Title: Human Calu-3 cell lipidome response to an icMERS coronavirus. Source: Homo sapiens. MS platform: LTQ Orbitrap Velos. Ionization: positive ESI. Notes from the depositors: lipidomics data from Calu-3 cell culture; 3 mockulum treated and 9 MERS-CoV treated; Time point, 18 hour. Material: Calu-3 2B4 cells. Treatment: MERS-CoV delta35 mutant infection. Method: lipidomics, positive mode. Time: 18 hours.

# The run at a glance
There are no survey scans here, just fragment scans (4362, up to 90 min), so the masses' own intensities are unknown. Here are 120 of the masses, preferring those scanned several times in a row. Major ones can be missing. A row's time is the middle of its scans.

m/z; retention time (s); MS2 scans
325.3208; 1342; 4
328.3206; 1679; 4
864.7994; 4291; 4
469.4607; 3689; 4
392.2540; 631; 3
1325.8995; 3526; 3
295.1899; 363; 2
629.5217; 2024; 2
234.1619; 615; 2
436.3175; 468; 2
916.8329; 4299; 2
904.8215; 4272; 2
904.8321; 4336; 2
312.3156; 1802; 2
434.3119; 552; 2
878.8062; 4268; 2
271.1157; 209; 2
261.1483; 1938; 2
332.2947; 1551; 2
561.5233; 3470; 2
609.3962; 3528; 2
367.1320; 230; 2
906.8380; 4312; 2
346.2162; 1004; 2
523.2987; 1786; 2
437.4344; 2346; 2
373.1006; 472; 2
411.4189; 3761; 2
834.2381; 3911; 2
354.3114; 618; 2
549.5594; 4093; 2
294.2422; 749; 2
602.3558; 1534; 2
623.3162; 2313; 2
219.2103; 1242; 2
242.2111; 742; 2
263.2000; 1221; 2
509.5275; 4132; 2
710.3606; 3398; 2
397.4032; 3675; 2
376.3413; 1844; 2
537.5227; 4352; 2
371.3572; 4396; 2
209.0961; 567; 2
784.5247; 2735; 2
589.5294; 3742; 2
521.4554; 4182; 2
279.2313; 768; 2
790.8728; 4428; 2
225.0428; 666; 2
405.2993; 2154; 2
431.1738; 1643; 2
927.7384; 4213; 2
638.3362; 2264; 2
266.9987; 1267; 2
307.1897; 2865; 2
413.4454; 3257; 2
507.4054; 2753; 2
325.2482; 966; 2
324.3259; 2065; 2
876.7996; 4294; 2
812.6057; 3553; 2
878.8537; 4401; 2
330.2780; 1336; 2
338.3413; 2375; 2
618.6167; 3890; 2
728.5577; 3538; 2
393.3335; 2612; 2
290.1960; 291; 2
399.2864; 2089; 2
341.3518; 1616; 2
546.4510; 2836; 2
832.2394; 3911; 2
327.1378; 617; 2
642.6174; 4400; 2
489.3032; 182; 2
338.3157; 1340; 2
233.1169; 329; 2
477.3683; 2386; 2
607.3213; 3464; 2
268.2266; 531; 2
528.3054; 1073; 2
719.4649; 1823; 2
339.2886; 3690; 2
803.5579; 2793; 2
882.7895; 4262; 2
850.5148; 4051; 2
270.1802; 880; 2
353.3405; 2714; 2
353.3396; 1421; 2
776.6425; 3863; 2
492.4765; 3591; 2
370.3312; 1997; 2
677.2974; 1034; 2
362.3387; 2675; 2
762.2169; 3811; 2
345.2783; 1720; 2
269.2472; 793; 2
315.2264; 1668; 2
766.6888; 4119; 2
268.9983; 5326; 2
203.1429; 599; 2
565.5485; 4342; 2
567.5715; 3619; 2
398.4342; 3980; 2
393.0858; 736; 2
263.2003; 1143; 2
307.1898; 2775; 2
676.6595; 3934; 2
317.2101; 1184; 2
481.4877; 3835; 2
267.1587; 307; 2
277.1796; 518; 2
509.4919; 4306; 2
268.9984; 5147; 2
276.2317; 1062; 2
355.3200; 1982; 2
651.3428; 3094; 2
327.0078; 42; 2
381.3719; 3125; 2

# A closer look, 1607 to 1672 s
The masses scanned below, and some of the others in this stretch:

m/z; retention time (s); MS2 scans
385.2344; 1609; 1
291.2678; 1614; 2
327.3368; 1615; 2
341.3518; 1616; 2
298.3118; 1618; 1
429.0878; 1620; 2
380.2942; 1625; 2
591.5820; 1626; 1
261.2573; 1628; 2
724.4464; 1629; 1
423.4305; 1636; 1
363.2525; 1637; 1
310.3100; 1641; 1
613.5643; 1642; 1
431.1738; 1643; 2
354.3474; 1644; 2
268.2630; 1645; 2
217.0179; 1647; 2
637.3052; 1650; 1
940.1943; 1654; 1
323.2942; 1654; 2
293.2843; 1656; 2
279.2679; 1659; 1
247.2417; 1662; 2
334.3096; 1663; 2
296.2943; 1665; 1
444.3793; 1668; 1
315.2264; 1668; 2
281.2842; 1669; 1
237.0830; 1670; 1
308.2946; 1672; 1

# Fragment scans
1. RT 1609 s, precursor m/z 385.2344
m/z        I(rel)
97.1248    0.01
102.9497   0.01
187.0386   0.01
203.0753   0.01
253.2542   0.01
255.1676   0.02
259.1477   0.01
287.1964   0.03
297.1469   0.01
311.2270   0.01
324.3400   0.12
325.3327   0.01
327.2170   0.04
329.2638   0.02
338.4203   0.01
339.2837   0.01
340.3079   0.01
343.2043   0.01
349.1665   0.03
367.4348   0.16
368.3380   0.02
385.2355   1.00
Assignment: Tentative composition C22H34NaO4+. A better scan would help confirm this.

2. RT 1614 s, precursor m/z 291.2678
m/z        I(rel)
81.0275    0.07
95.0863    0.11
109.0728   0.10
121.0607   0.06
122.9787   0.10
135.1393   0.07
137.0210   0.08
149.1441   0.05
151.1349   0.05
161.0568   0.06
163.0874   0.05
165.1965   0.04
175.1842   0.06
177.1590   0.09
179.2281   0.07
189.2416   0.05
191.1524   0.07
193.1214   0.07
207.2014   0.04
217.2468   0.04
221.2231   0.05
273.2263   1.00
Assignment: Tentative composition C20H35O+. Much of the strong signal is not assigned to this ion.

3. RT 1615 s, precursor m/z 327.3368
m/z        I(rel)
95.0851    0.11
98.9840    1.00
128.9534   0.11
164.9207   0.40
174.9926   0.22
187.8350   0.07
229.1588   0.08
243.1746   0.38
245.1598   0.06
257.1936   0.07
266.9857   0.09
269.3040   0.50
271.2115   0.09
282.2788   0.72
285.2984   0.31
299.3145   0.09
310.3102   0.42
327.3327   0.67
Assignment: Neutral losses: NH3 to 310.3102, C2H7N to 282.2788. Fragments with one fitting formula: 95.0851 C7H11+.

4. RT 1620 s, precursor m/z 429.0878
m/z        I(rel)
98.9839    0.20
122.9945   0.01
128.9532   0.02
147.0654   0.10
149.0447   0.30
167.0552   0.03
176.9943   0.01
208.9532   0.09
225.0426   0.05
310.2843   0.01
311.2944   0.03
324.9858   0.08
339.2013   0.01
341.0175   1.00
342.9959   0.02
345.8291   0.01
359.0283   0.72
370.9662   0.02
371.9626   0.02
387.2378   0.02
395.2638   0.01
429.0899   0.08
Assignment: Reads as siloxane background ion. Confidence 0.95.

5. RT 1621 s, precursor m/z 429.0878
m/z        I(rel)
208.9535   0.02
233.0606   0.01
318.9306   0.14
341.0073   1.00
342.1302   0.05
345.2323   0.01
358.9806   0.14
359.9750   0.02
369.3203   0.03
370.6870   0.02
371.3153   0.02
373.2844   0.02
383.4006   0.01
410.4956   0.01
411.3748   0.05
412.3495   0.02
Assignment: Reads as siloxane background ion. A better scan would help confirm this. Confidence 0.93.

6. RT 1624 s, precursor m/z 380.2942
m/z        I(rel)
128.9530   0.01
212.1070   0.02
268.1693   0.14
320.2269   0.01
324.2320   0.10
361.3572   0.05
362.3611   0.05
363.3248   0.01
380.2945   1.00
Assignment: Tentative composition C26H38NO+. A better scan would help confirm this. Confidence 0.73.
Chance of each structure for C26H37NO [M+H]+: 0.18 homopseudopteroxazole, CCCCCc1nc2c(C)c3c4c(c2o1)C(C)CCC4C(C)CC3C=C(C)C | 0.82 not listed
Peak assignments: 212.1070 C14H14NO+ | 268.1693 C18H22NO+ | 324.2320 C22H30NO+ loss of C4H8 | 380.2945 C26H38NO+ precursor

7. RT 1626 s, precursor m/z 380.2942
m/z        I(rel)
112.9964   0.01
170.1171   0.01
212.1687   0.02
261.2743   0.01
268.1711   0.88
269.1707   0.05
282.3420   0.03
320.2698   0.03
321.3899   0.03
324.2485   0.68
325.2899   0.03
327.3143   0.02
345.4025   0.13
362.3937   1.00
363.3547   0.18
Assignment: Tentative composition C26H38NO+. A better scan would help confirm this.

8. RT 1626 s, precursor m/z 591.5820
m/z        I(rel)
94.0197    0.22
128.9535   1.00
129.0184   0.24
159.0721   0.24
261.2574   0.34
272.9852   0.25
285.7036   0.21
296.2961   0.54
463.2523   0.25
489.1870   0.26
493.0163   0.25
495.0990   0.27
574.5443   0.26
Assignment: The ion is C38H75N2O2+. A better scan would help confirm this. Much of the strong signal is not assigned to this ion.

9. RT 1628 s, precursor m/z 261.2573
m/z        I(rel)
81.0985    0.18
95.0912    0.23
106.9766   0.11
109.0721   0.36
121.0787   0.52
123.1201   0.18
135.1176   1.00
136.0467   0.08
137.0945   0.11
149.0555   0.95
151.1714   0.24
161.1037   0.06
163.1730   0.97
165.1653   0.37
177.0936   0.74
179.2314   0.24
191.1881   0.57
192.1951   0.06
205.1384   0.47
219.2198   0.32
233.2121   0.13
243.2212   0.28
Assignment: Tentative composition C19H33+. Much of the strong signal is not assigned to this ion.

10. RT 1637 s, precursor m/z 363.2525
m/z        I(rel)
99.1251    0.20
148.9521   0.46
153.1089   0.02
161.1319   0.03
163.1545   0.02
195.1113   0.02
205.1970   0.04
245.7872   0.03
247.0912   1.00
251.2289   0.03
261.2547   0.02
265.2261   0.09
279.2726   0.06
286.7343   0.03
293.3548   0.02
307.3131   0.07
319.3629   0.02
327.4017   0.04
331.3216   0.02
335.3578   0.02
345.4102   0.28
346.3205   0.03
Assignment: Tentative composition C22H35O4+. Much of the strong signal is not assigned to this ion.

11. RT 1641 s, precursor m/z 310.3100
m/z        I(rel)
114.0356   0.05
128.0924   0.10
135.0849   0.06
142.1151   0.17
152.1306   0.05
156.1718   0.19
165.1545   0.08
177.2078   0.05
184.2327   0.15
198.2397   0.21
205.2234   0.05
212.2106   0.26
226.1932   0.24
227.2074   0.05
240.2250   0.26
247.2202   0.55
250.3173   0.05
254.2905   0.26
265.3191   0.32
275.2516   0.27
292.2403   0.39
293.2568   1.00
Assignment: Tentative composition C20H40NO+.

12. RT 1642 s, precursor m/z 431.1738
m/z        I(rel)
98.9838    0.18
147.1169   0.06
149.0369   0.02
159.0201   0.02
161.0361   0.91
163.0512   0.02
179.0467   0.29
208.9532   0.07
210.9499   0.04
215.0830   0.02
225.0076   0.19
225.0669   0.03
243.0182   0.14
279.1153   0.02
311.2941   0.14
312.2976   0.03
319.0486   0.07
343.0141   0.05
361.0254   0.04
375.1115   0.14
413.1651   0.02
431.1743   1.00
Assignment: Tentative composition C20H33O6P2+. Confidence 0.52.
Chance of each structure for C20H32O6P2 [M+H]+: 0.18 COP1OCC2(CO1)COP(Oc1ccc(C(C)(C)C)cc1C(C)(C)C)OC2 (in silico) | 0.82 not listed
Peak assignments: 147.1169 C11H15+ | 161.0361 C6H10O3P+ | 225.0076 C6H11O5P2+ | 243.0182 C6H13O6P2+ | 319.0486 C12H17O6P2+ | 375.1115 C16H25O6P2+ loss of C4H8 | 431.1743 C20H33O6P2+ precursor

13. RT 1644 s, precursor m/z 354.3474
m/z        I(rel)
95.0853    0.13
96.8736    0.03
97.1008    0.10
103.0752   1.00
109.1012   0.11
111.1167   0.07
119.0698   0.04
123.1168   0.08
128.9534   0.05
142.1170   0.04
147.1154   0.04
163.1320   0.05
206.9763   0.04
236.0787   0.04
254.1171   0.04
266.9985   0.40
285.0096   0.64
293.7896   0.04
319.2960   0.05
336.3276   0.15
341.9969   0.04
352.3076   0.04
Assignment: Fragments with one fitting formula: 123.1168 C9H15+, 111.1167 C8H15+, 109.1012 C8H13+, 103.0752 C5H11O2+, 97.1008 C7H13+, 95.0853 C7H11+.

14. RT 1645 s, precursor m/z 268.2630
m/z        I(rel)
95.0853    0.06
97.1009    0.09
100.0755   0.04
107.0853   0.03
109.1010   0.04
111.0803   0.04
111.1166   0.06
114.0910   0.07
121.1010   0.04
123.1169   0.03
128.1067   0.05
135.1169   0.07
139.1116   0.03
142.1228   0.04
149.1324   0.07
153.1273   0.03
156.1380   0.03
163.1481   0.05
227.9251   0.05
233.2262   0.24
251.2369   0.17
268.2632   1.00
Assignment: Probably FA 17:1 amide, C17H33NO, as [M+H]+. Confidence 0.81.
Peak assignments: 95.0853 C7H11+ | 97.1009 C7H13+ | 100.0755 C5H10NO+ | 107.0853 C8H11+ | 109.1010 C8H13+ | 111.0803 C7H11O+ | 111.1166 C8H15+ | 114.0910 C6H12NO+ | 121.1010 C9H13+ | 123.1169 C9H15+ | 128.1067 C7H14NO+ | 135.1169 C10H15+ | 139.1116 C9H15O+ | 142.1228 C8H16NO+ | 153.1273 C10H17O+ | 156.1380 C9H18NO+ | 233.2262 C17H29+ loss of H2O + NH3 | 251.2369 C17H31O+ loss of NH3 | 268.2632 C17H34NO+ precursor

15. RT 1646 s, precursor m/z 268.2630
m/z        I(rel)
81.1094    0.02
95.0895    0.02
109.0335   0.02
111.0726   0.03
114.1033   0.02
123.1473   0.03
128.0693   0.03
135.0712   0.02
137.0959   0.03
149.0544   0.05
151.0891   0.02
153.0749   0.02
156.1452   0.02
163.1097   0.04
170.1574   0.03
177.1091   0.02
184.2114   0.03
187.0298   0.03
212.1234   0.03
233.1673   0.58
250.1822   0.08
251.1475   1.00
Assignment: The ion is C17H34NO+. A better scan would help confirm this. Much of the strong signal is not assigned to this ion.

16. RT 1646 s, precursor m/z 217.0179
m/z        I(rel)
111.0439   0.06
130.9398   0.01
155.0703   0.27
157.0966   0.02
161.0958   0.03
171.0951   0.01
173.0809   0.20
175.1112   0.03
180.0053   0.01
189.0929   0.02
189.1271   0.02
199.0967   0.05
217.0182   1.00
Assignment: Fragments with one fitting formula: 111.0439 C6H7O2+.

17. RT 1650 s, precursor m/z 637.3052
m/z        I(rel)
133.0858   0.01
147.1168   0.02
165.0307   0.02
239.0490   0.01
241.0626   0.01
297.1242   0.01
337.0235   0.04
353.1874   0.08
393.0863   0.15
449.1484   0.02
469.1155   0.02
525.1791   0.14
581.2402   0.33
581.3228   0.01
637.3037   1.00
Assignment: Ranked ion formulas (unconfirmed): C33H51O8P2+ 0.12. Fragments with one fitting formula: 147.1168 C11H15+.

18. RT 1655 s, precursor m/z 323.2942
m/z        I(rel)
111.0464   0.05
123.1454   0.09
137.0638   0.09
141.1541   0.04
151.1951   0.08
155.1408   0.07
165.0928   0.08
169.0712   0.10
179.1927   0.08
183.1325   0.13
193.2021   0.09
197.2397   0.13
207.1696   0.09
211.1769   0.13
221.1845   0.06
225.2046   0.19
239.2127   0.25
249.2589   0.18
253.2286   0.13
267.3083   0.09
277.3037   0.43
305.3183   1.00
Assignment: The ion is C21H39O2+. A better scan would help confirm this. Much of the strong signal is not assigned to this ion.

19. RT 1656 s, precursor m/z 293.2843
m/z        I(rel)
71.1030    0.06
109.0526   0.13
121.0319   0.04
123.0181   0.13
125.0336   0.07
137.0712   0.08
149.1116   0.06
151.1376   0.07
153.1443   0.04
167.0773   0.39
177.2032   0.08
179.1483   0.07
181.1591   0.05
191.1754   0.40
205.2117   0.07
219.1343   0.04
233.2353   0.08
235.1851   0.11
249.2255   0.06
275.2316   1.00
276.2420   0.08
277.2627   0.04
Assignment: The ion is C20H37O+. A better scan would help confirm this. Much of the strong signal is not assigned to this ion.

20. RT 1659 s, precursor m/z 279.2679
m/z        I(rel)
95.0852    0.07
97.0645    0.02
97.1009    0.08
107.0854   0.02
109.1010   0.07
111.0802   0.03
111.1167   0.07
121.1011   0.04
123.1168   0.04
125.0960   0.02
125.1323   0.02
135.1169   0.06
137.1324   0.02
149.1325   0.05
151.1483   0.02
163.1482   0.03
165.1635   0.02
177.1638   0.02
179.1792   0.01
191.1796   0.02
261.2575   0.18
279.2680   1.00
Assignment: A weak lead: FA 19:1, C19H36O2, [M+H-H2O]+. Confidence 0.52.
Peak assignments: 95.0852 C7H11+ | 97.0645 C6H9O+ | 97.1009 C7H13+ | 107.0854 C8H11+ | 109.1010 C8H13+ | 111.0802 C7H11O+ | 111.1167 C8H15+ | 121.1011 C9H13+ | 123.1168 C9H15+ | 125.0960 C8H13O+ | 125.1323 C9H17+ | 135.1169 C10H15+ | 137.1324 C10H17+ | 149.1325 C11H17+ | 151.1483 C11H19+ | 163.1482 C12H19+ | 165.1635 C12H21+ | 177.1638 C13H21+ | 179.1792 C13H23+ | 191.1796 C14H23+ loss of C5H12O | 261.2575 C19H33+ loss of H2O | 279.2680 C19H35O+ precursor

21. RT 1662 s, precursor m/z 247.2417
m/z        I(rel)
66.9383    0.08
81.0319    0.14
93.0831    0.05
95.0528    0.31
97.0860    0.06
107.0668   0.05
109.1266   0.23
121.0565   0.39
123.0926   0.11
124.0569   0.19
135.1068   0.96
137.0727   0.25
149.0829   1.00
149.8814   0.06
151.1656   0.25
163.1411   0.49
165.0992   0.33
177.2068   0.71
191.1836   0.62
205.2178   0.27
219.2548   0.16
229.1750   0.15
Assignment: The ion is C18H31+. A better scan would help confirm this. Much of the strong signal is not assigned to this ion.

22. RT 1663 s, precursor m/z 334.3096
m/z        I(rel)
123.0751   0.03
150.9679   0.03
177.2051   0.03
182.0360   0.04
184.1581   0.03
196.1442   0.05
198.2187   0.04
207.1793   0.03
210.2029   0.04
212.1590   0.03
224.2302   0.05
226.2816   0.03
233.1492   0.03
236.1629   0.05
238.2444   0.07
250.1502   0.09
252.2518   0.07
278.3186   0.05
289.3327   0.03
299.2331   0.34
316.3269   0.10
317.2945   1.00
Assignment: Tentative composition C22H40NO+. A better scan would help confirm this. Much of the strong signal is not assigned to this ion.

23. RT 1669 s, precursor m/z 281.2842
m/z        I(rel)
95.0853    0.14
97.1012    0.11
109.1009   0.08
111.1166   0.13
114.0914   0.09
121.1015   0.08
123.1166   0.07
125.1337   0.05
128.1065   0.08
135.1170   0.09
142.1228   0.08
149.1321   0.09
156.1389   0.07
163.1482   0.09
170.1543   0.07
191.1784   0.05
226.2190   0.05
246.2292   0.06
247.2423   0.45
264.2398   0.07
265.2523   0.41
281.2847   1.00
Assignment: Tentative composition C19H37O+. Confidence 0.55.
Peak assignments: 95.0853 C7H11+ | 97.1012 C7H13+ | 109.1009 C8H13+ | 111.1166 C8H15+ | 121.1015 C9H13+ | 123.1166 C9H15+ | 135.1170 C10H15+ | 149.1321 C11H17+ | 247.2423 C18H31+ | 265.2523 C18H33O+ loss of CH4 | 281.2847 C19H37O+ precursor

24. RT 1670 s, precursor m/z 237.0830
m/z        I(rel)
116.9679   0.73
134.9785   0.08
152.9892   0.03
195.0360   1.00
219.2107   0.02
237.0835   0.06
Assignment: Reads as inorganic or metal-containing ion. Confidence 0.93.

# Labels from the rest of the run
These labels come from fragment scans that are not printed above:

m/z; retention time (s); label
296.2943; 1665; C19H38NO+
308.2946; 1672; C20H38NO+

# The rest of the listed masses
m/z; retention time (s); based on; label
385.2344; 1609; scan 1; tentatively C22H34NaO4+
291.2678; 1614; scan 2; tentatively C20H35O+ (the spectrum may be mixed)
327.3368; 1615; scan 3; unknown
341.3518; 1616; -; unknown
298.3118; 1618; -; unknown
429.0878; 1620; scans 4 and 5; probably a siloxane background ion
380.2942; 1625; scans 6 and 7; tentatively C26H38NO+
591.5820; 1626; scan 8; probably C38H75N2O2+ (the spectrum may be mixed)
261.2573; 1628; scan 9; tentatively C19H33+ (the spectrum may be mixed)
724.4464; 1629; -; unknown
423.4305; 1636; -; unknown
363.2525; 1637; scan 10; tentatively C22H35O4+ (the spectrum may be mixed)
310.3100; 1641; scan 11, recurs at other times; tentatively C20H40NO+ (perhaps background, or a peak's tail)
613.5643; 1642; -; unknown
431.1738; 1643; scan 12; tentatively C20H33O6P2+
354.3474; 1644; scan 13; unknown
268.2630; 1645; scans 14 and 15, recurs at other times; likely FA 17:1 amide, C17H33NO [M+H]+, usually a lab contaminant (perhaps background, or a peak's tail)
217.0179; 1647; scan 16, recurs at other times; unknown (perhaps background, or a peak's tail)
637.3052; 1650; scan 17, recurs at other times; unknown (perhaps background, or a peak's tail)
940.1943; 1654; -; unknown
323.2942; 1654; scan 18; probably C21H39O2+ (the spectrum may be mixed)
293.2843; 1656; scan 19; probably C20H37O+ (the spectrum may be mixed)
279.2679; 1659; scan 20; tentatively FA 19:1, C19H36O2 [M+H-H2O]+
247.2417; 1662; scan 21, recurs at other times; probably C18H31+ (the spectrum may be mixed) (perhaps background, or a peak's tail)
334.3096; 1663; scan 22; tentatively C22H40NO+ (the spectrum may be mixed)
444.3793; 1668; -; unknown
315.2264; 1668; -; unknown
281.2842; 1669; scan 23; tentatively C19H37O+
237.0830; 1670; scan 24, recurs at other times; probably an inorganic or metal-containing ion (perhaps background, or a peak's tail)